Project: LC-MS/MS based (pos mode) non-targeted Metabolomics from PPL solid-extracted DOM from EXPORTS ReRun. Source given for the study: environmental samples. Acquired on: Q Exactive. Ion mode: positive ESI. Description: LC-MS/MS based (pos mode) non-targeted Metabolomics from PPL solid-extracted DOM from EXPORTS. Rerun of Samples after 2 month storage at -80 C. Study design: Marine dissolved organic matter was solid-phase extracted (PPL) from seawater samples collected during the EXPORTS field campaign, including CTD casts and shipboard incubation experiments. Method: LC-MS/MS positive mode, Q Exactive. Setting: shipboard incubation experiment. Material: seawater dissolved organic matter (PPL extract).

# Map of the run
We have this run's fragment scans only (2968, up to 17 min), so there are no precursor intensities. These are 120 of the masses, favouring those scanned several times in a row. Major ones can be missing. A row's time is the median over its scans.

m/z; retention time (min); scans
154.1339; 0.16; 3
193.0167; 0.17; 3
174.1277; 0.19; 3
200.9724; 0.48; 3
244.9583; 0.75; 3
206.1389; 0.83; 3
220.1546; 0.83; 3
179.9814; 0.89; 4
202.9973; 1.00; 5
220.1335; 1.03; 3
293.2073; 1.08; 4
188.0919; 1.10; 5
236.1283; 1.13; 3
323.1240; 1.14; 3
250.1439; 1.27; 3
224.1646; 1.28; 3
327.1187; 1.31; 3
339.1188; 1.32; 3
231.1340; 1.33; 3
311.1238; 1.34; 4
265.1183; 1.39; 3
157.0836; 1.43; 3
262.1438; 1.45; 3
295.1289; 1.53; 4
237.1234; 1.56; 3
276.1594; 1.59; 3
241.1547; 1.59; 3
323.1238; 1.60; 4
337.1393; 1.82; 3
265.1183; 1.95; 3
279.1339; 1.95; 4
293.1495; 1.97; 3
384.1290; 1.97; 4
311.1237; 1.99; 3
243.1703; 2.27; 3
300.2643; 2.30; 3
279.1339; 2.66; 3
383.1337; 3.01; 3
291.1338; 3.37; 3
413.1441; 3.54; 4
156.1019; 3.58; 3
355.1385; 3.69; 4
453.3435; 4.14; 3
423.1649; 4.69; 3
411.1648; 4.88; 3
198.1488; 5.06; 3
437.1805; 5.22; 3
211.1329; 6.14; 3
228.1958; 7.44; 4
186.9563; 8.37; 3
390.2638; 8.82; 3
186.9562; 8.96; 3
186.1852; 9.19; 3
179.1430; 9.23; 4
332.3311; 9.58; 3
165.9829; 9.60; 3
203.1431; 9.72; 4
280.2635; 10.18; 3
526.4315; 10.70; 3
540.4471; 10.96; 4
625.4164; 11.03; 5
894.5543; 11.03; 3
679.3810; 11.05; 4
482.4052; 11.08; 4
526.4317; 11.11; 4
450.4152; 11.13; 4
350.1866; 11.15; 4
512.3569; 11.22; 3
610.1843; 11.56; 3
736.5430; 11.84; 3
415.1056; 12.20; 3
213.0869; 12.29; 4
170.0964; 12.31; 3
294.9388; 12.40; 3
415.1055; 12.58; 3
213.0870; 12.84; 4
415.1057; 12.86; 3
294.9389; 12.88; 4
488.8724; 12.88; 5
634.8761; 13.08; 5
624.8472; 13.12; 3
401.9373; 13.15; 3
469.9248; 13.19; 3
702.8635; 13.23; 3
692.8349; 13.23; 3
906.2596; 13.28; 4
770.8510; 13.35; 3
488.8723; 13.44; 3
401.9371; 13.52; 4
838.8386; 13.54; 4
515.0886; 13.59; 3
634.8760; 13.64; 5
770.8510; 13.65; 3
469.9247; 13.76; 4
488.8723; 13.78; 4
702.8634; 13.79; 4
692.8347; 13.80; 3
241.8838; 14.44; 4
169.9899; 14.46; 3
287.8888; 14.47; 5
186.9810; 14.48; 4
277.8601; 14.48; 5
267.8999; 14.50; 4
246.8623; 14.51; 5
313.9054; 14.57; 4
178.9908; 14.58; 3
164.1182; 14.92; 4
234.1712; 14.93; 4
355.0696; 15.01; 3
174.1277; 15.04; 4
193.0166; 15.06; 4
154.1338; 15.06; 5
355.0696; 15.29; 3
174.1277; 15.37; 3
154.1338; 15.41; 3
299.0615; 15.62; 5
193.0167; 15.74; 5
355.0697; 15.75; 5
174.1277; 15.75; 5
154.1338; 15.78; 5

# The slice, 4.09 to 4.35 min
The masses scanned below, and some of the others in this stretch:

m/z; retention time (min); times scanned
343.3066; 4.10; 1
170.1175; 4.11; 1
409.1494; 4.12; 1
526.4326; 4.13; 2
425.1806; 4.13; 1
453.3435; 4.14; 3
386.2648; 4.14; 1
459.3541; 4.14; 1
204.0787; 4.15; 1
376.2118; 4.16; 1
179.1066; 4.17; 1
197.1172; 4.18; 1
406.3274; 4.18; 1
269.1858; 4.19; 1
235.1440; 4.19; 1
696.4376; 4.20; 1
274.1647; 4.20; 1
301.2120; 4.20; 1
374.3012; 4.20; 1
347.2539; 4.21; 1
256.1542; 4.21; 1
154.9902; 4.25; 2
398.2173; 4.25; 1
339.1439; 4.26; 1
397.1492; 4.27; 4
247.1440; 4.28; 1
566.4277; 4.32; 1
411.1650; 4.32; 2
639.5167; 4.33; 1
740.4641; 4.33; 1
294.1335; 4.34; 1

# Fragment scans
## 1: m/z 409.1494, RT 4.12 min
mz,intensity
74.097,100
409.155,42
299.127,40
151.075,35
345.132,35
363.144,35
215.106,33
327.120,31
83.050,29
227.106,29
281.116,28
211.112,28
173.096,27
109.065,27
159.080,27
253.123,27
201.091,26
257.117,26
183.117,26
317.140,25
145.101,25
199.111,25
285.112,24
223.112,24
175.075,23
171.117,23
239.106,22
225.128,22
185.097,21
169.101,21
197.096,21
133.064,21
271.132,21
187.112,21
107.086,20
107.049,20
Ion formula C20H25O9+; adduct and structure open. A better scan would help confirm this. Estimated probability 0.95.
Peak formulas, by exact mass:
  m/z 409.155 precursor
  m/z 363.144 C19H23O7+ loss of CH2O2
  m/z 317.140 C18H21O5+ loss of C2H4O4
  m/z 257.117 C16H17O3+
  m/z 253.123 C17H17O2+
  m/z 225.128 C16H17O+
  m/z 223.112 C16H15O+
  m/z 211.112 C15H15O+
  m/z 201.091 C13H13O2+
  m/z 199.111 C14H15O+
  m/z 197.096 C14H13O+
  m/z 187.112 C13H15O+
  m/z 185.097 C13H13O+
  m/z 183.117 C14H15+
  m/z 175.075 C11H11O2+
  m/z 173.096 C12H13O+
  m/z 171.117 C13H15+
  m/z 169.101 C13H13+
  m/z 159.080 C11H11O+
  m/z 151.075 C9H11O2+
  m/z 145.101 C11H13+
  m/z 133.064 C9H9O+
  m/z 109.065 C7H9O+
  m/z 107.086 C8H11+
  m/z 107.049 C7H7O+
  m/z 83.050 C5H7O+

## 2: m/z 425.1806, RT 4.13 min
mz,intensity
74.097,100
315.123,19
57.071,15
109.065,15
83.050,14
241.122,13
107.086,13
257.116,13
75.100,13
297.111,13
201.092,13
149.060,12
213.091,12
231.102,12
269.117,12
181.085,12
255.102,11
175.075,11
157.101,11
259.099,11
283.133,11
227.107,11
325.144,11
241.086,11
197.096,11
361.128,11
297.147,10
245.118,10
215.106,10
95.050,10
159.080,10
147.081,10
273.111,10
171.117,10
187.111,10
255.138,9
Ion C21H29O9+, likely [M+H]+ of C21H28O9; structure open. A better scan would help confirm this. Estimated probability 0.83.
Peak formulas, by exact mass:
  m/z 361.128 C19H21O7+
  m/z 325.144 C20H21O4+
  m/z 315.123 C18H19O5+
  m/z 283.133 C18H19O3+
  m/z 245.118 C15H17O3+
  m/z 231.102 C14H15O3+
  m/z 227.107 C15H15O2+
  m/z 213.091 C14H13O2+
  m/z 201.092 C13H13O2+
  m/z 197.096 C14H13O+
  m/z 187.111 C13H15O+
  m/z 175.075 C11H11O2+
  m/z 171.117 C13H15+
  m/z 159.080 C11H11O+
  m/z 157.101 C12H13+
  m/z 149.060 C9H9O2+
  m/z 147.081 C10H11O+
  m/z 109.065 C7H9O+
  m/z 107.086 C8H11+
  m/z 95.050 C6H7O+
  m/z 83.050 C5H7O+
  m/z 57.071 C4H9+

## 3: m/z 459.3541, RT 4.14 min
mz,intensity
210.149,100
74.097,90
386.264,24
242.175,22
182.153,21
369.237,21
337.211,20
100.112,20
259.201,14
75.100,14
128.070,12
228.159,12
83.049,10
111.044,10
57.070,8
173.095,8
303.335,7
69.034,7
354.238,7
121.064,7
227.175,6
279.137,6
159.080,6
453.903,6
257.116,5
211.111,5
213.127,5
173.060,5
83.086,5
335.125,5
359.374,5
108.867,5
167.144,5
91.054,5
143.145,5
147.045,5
Low-mass fragments fit 159.080 C11H11O+, 111.044 C6H7O2+, 100.112 C6H14N+, 83.086 C6H11+, 83.049 C5H7O+, 74.097 C4H12N+, 69.034 C4H5O+, 57.070 C4H9+.

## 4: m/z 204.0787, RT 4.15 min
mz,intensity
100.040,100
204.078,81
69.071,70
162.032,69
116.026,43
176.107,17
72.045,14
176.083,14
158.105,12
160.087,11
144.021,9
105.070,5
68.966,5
Tentative composition C9H15ClNO2+. Estimated probability 0.64.
Structure candidates for C9H14ClNO2 [M+H]+, most likely first:
  34% 1-(5-chloropentyl)pyrrolidine-2,5-dione, O=C1CCC(=O)N1CCCCCCl
  66% not listed
Peak formulas, by exact mass:
  m/z 204.078 precursor
  m/z 162.032 C6H9ClNO2+ loss of C3H6
  m/z 144.021 C6H7ClNO+ loss of C3H8O
  m/z 116.026 C5H7ClN+ loss of C4H8O2
  m/z 105.070 C8H9+
  m/z 100.040 C4H6NO2+
  m/z 72.045 C3H6NO+
  m/z 69.071 C5H9+

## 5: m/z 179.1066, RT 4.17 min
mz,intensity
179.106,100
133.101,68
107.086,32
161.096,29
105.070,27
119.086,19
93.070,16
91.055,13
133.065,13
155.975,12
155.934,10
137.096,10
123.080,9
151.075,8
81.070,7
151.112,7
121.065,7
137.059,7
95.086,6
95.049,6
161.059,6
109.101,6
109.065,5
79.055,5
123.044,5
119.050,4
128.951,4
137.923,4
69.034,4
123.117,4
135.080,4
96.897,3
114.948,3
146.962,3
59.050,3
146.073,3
Ion C11H15O2+, likely [M+H]+ of C11H14O2; structure open. Estimated probability 0.76.
Structure candidates, most likely first:
  19% Loliolide, CC1(C)CC(O)CC2(C)OC(=O)C=C12 as [M+H-H2O]+
  4% 4a,7-dimethyl-6,8a-dihydro-5H-chromen-2-one, CC1=CC2OC(=O)C=CC2(C)CC1 as [M+H]+
  77% not listed
Peak formulas, by exact mass:
  m/z 179.106 precursor
  m/z 161.096 C11H13O+ loss of H2O
  m/z 151.112 C10H15O+ loss of CO
  m/z 151.075 C9H11O2+ loss of C2H4
  m/z 137.096 C9H13O+ loss of C2H2O
  m/z 137.059 C8H9O2+ loss of C3H6
  m/z 135.080 C9H11O+ loss of C2H4O
  m/z 133.101 C10H13+ loss of CH2O2
  m/z 133.065 C9H9O+ loss of C2H6O
  m/z 123.117 C9H15+ loss of C2O2
  m/z 123.080 C8H11O+ loss of C3H4O
  m/z 123.044 C7H7O2+ loss of C4H8
  m/z 121.065 C8H9O+ loss of C3H6O
  m/z 119.086 C9H11+ loss of C2H4O2
  m/z 119.050 C8H7O+ loss of C3H8O
  m/z 109.101 C8H13+ loss of C3H2O2
  m/z 109.065 C7H9O+ loss of C4H6O
  m/z 107.086 C8H11+ loss of C3H4O2
  m/z 105.070 C8H9+ loss of C3H6O2
  m/z 95.086 C7H11+ loss of C4H4O2
  m/z 95.049 C6H7O+ loss of C5H8O
  m/z 93.070 C7H9+ loss of C4H6O2
  m/z 91.055 C7H7+ loss of C4H8O2
  m/z 81.070 C6H9+ loss of C5H6O2
  m/z 79.055 C6H7+
  m/z 69.034 C4H5O+
  m/z 59.050 C3H7O+

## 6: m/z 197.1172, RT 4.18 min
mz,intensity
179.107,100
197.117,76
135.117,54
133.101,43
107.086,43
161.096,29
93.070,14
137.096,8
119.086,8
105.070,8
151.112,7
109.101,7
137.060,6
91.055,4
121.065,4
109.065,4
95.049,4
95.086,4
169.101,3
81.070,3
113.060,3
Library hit: Loliolide; C11H16O3; [M+H]+; CC1(C)CC(O)CC2(C)OC(=O)C=C12. Compound class: Organoheterocyclic compounds / Benzofurans.
Peak formulas, by exact mass:
  m/z 197.117 precursor
  m/z 179.107 C11H15O2+ loss of H2O
  m/z 161.096 C11H13O+ loss of 2 H2O
  m/z 151.112 C10H15O+ loss of CH2O2
  m/z 137.096 C9H13O+ loss of C2H4O2
  m/z 137.060 C8H9O2+ loss of C3H8O
  m/z 135.117 C10H15+ loss of CH2O3
  m/z 133.101 C10H13+ loss of CH2O2 + H2O
  m/z 121.065 C8H9O+ loss of C3H8O2
  m/z 119.086 C9H11+ loss of C2H6O3
  m/z 113.060 C6H9O2+ loss of C5H8O
  m/z 109.101 C8H13+ loss of C3H4O3
  m/z 109.065 C7H9O+ loss of C4H8O2
  m/z 107.086 C8H11+ loss of C3H6O3
  m/z 105.070 C8H9+ loss of C3H8O3
  m/z 95.086 C7H11+
  m/z 95.049 C6H7O+
  m/z 93.070 C7H9+
  m/z 91.055 C7H7+
  m/z 81.070 C6H9+

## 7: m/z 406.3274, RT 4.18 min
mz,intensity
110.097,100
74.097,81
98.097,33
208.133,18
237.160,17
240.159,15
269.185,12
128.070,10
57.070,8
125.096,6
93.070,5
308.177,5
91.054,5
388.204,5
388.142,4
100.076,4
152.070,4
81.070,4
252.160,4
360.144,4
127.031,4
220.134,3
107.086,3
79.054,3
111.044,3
Ranked ion formulas (unconfirmed): C20H44N3O5+, score 0.54. Under C20H44N3O5+: assigned ions: 208.133 C12H18NO2+, 152.070 C8H10NO2+, 128.070 C6H10NO2+, 125.096 C8H13O+, 110.097 C7H12N+, 100.076 C5H10NO+, 98.097 C6H12N+, 93.070 C7H9+, 91.054 C7H7+, 81.070 C6H9+, 74.097 C4H12N+, 57.070 C4H9+.

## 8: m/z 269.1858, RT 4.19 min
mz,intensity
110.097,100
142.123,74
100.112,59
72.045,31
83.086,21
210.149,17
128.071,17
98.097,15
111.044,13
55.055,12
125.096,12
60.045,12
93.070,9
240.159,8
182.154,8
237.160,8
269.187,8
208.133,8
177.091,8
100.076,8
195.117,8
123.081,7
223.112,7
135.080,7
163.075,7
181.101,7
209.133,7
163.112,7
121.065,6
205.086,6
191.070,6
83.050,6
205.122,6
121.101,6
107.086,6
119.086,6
Tentative composition C14H25N2O3+. A better scan would help confirm this. Estimated probability 0.74.
Peak formulas, by exact mass:
  m/z 269.187 precursor
  m/z 237.160 C13H21N2O2+ loss of CH4O
  m/z 210.149 C12H20NO2+ loss of C2H5NO
  m/z 208.133 C12H18NO2+ loss of C2H7NO
  m/z 205.122 C13H17O2+
  m/z 182.154 C11H20NO+ loss of C3H5NO2
  m/z 177.091 C11H13O2+
  m/z 163.112 C11H15O+
  m/z 142.123 C8H16NO+
  m/z 135.080 C9H11O+
  m/z 128.071 C6H10NO2+
  m/z 125.096 C8H13O+
  m/z 123.081 C8H11O+
  m/z 121.101 C9H13+
  m/z 121.065 C8H9O+
  m/z 119.086 C9H11+
  m/z 111.044 C6H7O2+
  m/z 110.097 C7H12N+
  m/z 107.086 C8H11+
  m/z 100.112 C6H14N+
  m/z 100.076 C5H10NO+
  m/z 98.097 C6H12N+
  m/z 93.070 C7H9+
  m/z 83.086 C6H11+
  m/z 83.050 C5H7O+
  m/z 72.045 C3H6NO+
  m/z 60.045 C2H6NO+
  m/z 55.055 C4H7+

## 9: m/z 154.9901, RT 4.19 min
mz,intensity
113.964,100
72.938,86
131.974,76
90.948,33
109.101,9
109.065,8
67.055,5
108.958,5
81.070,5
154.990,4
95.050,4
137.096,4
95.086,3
Reads as inorganic or metal-containing ion. Estimated probability 0.80.

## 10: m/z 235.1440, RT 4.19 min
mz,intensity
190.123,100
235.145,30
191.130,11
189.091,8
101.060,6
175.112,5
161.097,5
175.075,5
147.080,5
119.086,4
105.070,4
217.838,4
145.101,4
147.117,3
Ion C13H19N2O2+, likely [M+H]+ of C13H18N2O2; structure open. Estimated probability 0.87.
Peak formulas, by exact mass:
  m/z 235.145 precursor
  m/z 190.123 C12H16NO+ loss of CH3NO
  m/z 189.091 C12H13O2+ loss of CH6N2
  m/z 175.112 C12H15O+ loss of CH4N2O
  m/z 175.075 C11H11O2+ loss of C2H8N2
  m/z 161.097 C11H13O+ loss of C2H6N2O
  m/z 147.080 C10H11O+ loss of C3H8N2O
  m/z 119.086 C9H11+
  m/z 105.070 C8H9+
  m/z 101.060 C5H9O2+

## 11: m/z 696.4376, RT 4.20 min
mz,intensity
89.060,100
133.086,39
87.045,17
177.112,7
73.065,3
Likely HO-PEG15-OH, OCCOCCOCCOCCOCCOCCOCCOCCOCCOCCOCCOCCOCCOCCOCCO (C30H62O16, [M+NH4]+). Estimated probability 0.89. Likely class: Organooxygen compounds.
Structure candidates for C30H62O16 [M+NH4]+, most likely first:
  89% HO-PEG15-OH, OCCOCCOCCOCCOCCOCCOCCOCCOCCOCCOCCOCCOCCOCCOCCO
  11% not listed
Peak formulas, by exact mass:
  m/z 177.112 C8H17O4+ from *CCOCCOCCOCCO
  m/z 133.086 C6H13O3+ from *CCOCCOCCO
  m/z 89.060 C4H9O2+ from *CCOCCO
  m/z 87.045 C4H7O2+

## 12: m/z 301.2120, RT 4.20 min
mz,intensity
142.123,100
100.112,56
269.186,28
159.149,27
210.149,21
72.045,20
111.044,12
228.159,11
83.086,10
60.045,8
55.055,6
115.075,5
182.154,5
Ion C15H29N2O4+, likely [M+H]+ of C15H28N2O4; structure open. Estimated probability 0.84.
Structure candidates for C15H28N2O4 [M+H]+, most likely first:
  13% CC(=O)NCCCCCCNC(=O)CCCCCC(=O)O (in silico)
  87% not listed
Peak formulas, by exact mass:
  m/z 269.186 C14H25N2O3+ loss of CH4O
  m/z 228.159 C12H22NO3+ loss of C3H7NO
  m/z 210.149 C12H20NO2+ loss of C3H9NO2
  m/z 182.154 C11H20NO+
  m/z 159.149 C8H19N2O+
  m/z 142.123 C8H16NO+
  m/z 115.075 C6H11O2+
  m/z 111.044 C6H7O2+
  m/z 100.112 C6H14N+
  m/z 83.086 C6H11+
  m/z 72.045 C3H6NO+
  m/z 60.045 C2H6NO+
  m/z 55.055 C4H7+

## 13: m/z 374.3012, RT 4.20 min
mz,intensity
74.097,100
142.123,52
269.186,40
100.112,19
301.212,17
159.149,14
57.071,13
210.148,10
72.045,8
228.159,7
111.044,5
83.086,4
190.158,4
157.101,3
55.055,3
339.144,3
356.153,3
Ranked ion formulas (unconfirmed): C19H40N3O4+, score 0.11. Low-mass fragments fit 142.123 C8H16NO+, 111.044 C6H7O2+, 100.112 C6H14N+, 74.097 C4H12N+, 72.045 C3H6NO+.

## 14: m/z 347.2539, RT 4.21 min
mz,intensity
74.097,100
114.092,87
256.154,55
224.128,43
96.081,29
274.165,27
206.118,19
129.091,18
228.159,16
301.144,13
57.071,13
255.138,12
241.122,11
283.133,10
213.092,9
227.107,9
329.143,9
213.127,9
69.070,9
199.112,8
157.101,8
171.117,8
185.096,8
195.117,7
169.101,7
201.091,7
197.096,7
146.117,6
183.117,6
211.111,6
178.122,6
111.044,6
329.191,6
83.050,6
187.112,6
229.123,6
Ion C17H35N2O5+, likely [M+NH4]+ of C17H31NO5; structure open. Estimated probability 0.87.
Peak formulas, by exact mass:
  m/z 274.165 C13H24NO5+ loss of C4H11N
  m/z 228.159 C12H22NO3+
  m/z 187.112 C13H15O+
  m/z 183.117 C14H15+
  m/z 178.122 C11H16NO+
  m/z 171.117 C13H15+
  m/z 169.101 C13H13+
  m/z 157.101 C12H13+
  m/z 146.117 C7H16NO2+
  m/z 129.091 C7H13O2+
  m/z 114.092 C6H12NO+
  m/z 111.044 C6H7O2+
  m/z 96.081 C6H10N+
  m/z 83.050 C5H7O+
  m/z 74.097 C4H12N+
  m/z 69.070 C5H9+
  m/z 57.071 C4H9+

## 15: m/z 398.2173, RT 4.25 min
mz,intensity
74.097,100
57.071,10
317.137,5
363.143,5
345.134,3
Tentative composition C20H32NO7+. Estimated probability 0.61.
Peak formulas, by exact mass:
  m/z 74.097 C4H12N+
  m/z 57.071 C4H9+

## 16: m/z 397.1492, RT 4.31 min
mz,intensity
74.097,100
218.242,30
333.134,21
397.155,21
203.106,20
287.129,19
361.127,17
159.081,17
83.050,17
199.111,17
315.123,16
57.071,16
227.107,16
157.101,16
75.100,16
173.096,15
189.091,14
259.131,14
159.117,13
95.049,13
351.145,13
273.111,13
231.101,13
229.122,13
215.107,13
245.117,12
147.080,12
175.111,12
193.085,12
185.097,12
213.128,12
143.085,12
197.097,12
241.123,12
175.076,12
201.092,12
Ion C19H25O9+, likely [M+H]+ of C19H24O9; structure open. Estimated probability 0.88.
Peak formulas, by exact mass:
  m/z 397.155 precursor
  m/z 351.145 C18H23O7+ loss of CH2O2
  m/z 333.134 C18H21O6+ loss of CH2O2 + H2O
  m/z 315.123 C18H19O5+
  m/z 287.129 C17H19O4+
  m/z 245.117 C15H17O3+
  m/z 241.123 C16H17O2+
  m/z 231.101 C14H15O3+
  m/z 229.122 C15H17O2+
  m/z 227.107 C15H15O2+
  m/z 215.107 C14H15O2+
  m/z 213.128 C15H17O+
  m/z 203.106 C13H15O2+
  m/z 201.092 C13H13O2+
  m/z 197.097 C14H13O+
  m/z 189.091 C12H13O2+
  m/z 185.097 C13H13O+
  m/z 175.111 C12H15O+
  m/z 175.076 C11H11O2+
  m/z 173.096 C12H13O+
  m/z 159.117 C12H15+
  m/z 159.081 C11H11O+
  m/z 157.101 C12H13+
  m/z 147.080 C10H11O+
  m/z 143.085 C11H11+
  m/z 95.049 C6H7O+
  m/z 83.050 C5H7O+
  m/z 57.071 C4H9+

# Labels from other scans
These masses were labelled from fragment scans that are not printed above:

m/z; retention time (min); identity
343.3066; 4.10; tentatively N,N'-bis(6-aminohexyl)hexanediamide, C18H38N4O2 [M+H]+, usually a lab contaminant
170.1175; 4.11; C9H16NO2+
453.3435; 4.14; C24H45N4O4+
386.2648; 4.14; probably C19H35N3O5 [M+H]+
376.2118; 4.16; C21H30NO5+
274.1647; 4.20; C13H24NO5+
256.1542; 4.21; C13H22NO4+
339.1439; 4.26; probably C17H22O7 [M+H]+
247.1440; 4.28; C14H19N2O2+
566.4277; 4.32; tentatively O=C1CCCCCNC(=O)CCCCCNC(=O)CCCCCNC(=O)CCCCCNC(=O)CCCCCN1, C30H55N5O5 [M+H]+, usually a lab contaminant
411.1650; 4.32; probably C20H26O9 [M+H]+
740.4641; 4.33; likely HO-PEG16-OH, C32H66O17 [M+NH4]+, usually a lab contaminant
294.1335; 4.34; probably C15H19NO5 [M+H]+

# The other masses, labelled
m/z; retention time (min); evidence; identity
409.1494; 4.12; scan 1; probably C20H25O9+
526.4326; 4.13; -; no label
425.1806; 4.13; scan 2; probably C21H28O9 [M+H]+
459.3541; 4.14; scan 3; no label
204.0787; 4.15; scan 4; tentatively C9H15ClNO2+
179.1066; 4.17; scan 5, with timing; probably [M+H-H2O]+ of the molecule that gives 197.1172 (putatively Loliolide)
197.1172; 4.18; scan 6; putatively Loliolide, C11H16O3 [M+H]+
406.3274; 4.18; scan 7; no label
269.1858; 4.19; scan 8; tentatively C14H25N2O3+
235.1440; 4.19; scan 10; probably C13H18N2O2 [M+H]+
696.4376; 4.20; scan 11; likely HO-PEG15-OH, C30H62O16 [M+NH4]+, usually a lab contaminant
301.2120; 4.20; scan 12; probably C15H28N2O4 [M+H]+
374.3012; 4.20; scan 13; no label
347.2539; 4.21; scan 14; probably C17H31NO5 [M+NH4]+
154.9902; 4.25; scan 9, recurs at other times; probably an inorganic or metal-containing ion (perhaps background, or a peak's tail)
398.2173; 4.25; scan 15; tentatively C20H32NO7+
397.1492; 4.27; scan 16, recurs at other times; probably C19H24O9 [M+H]+ (perhaps background, or a peak's tail)
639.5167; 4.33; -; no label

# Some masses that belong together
- At 4.18 min, 2 masses probably come from one molecule, putatively Loliolide (C11H16O3): 197.1172 [M+H]+ and 179.1066 [M+H-H2O]+.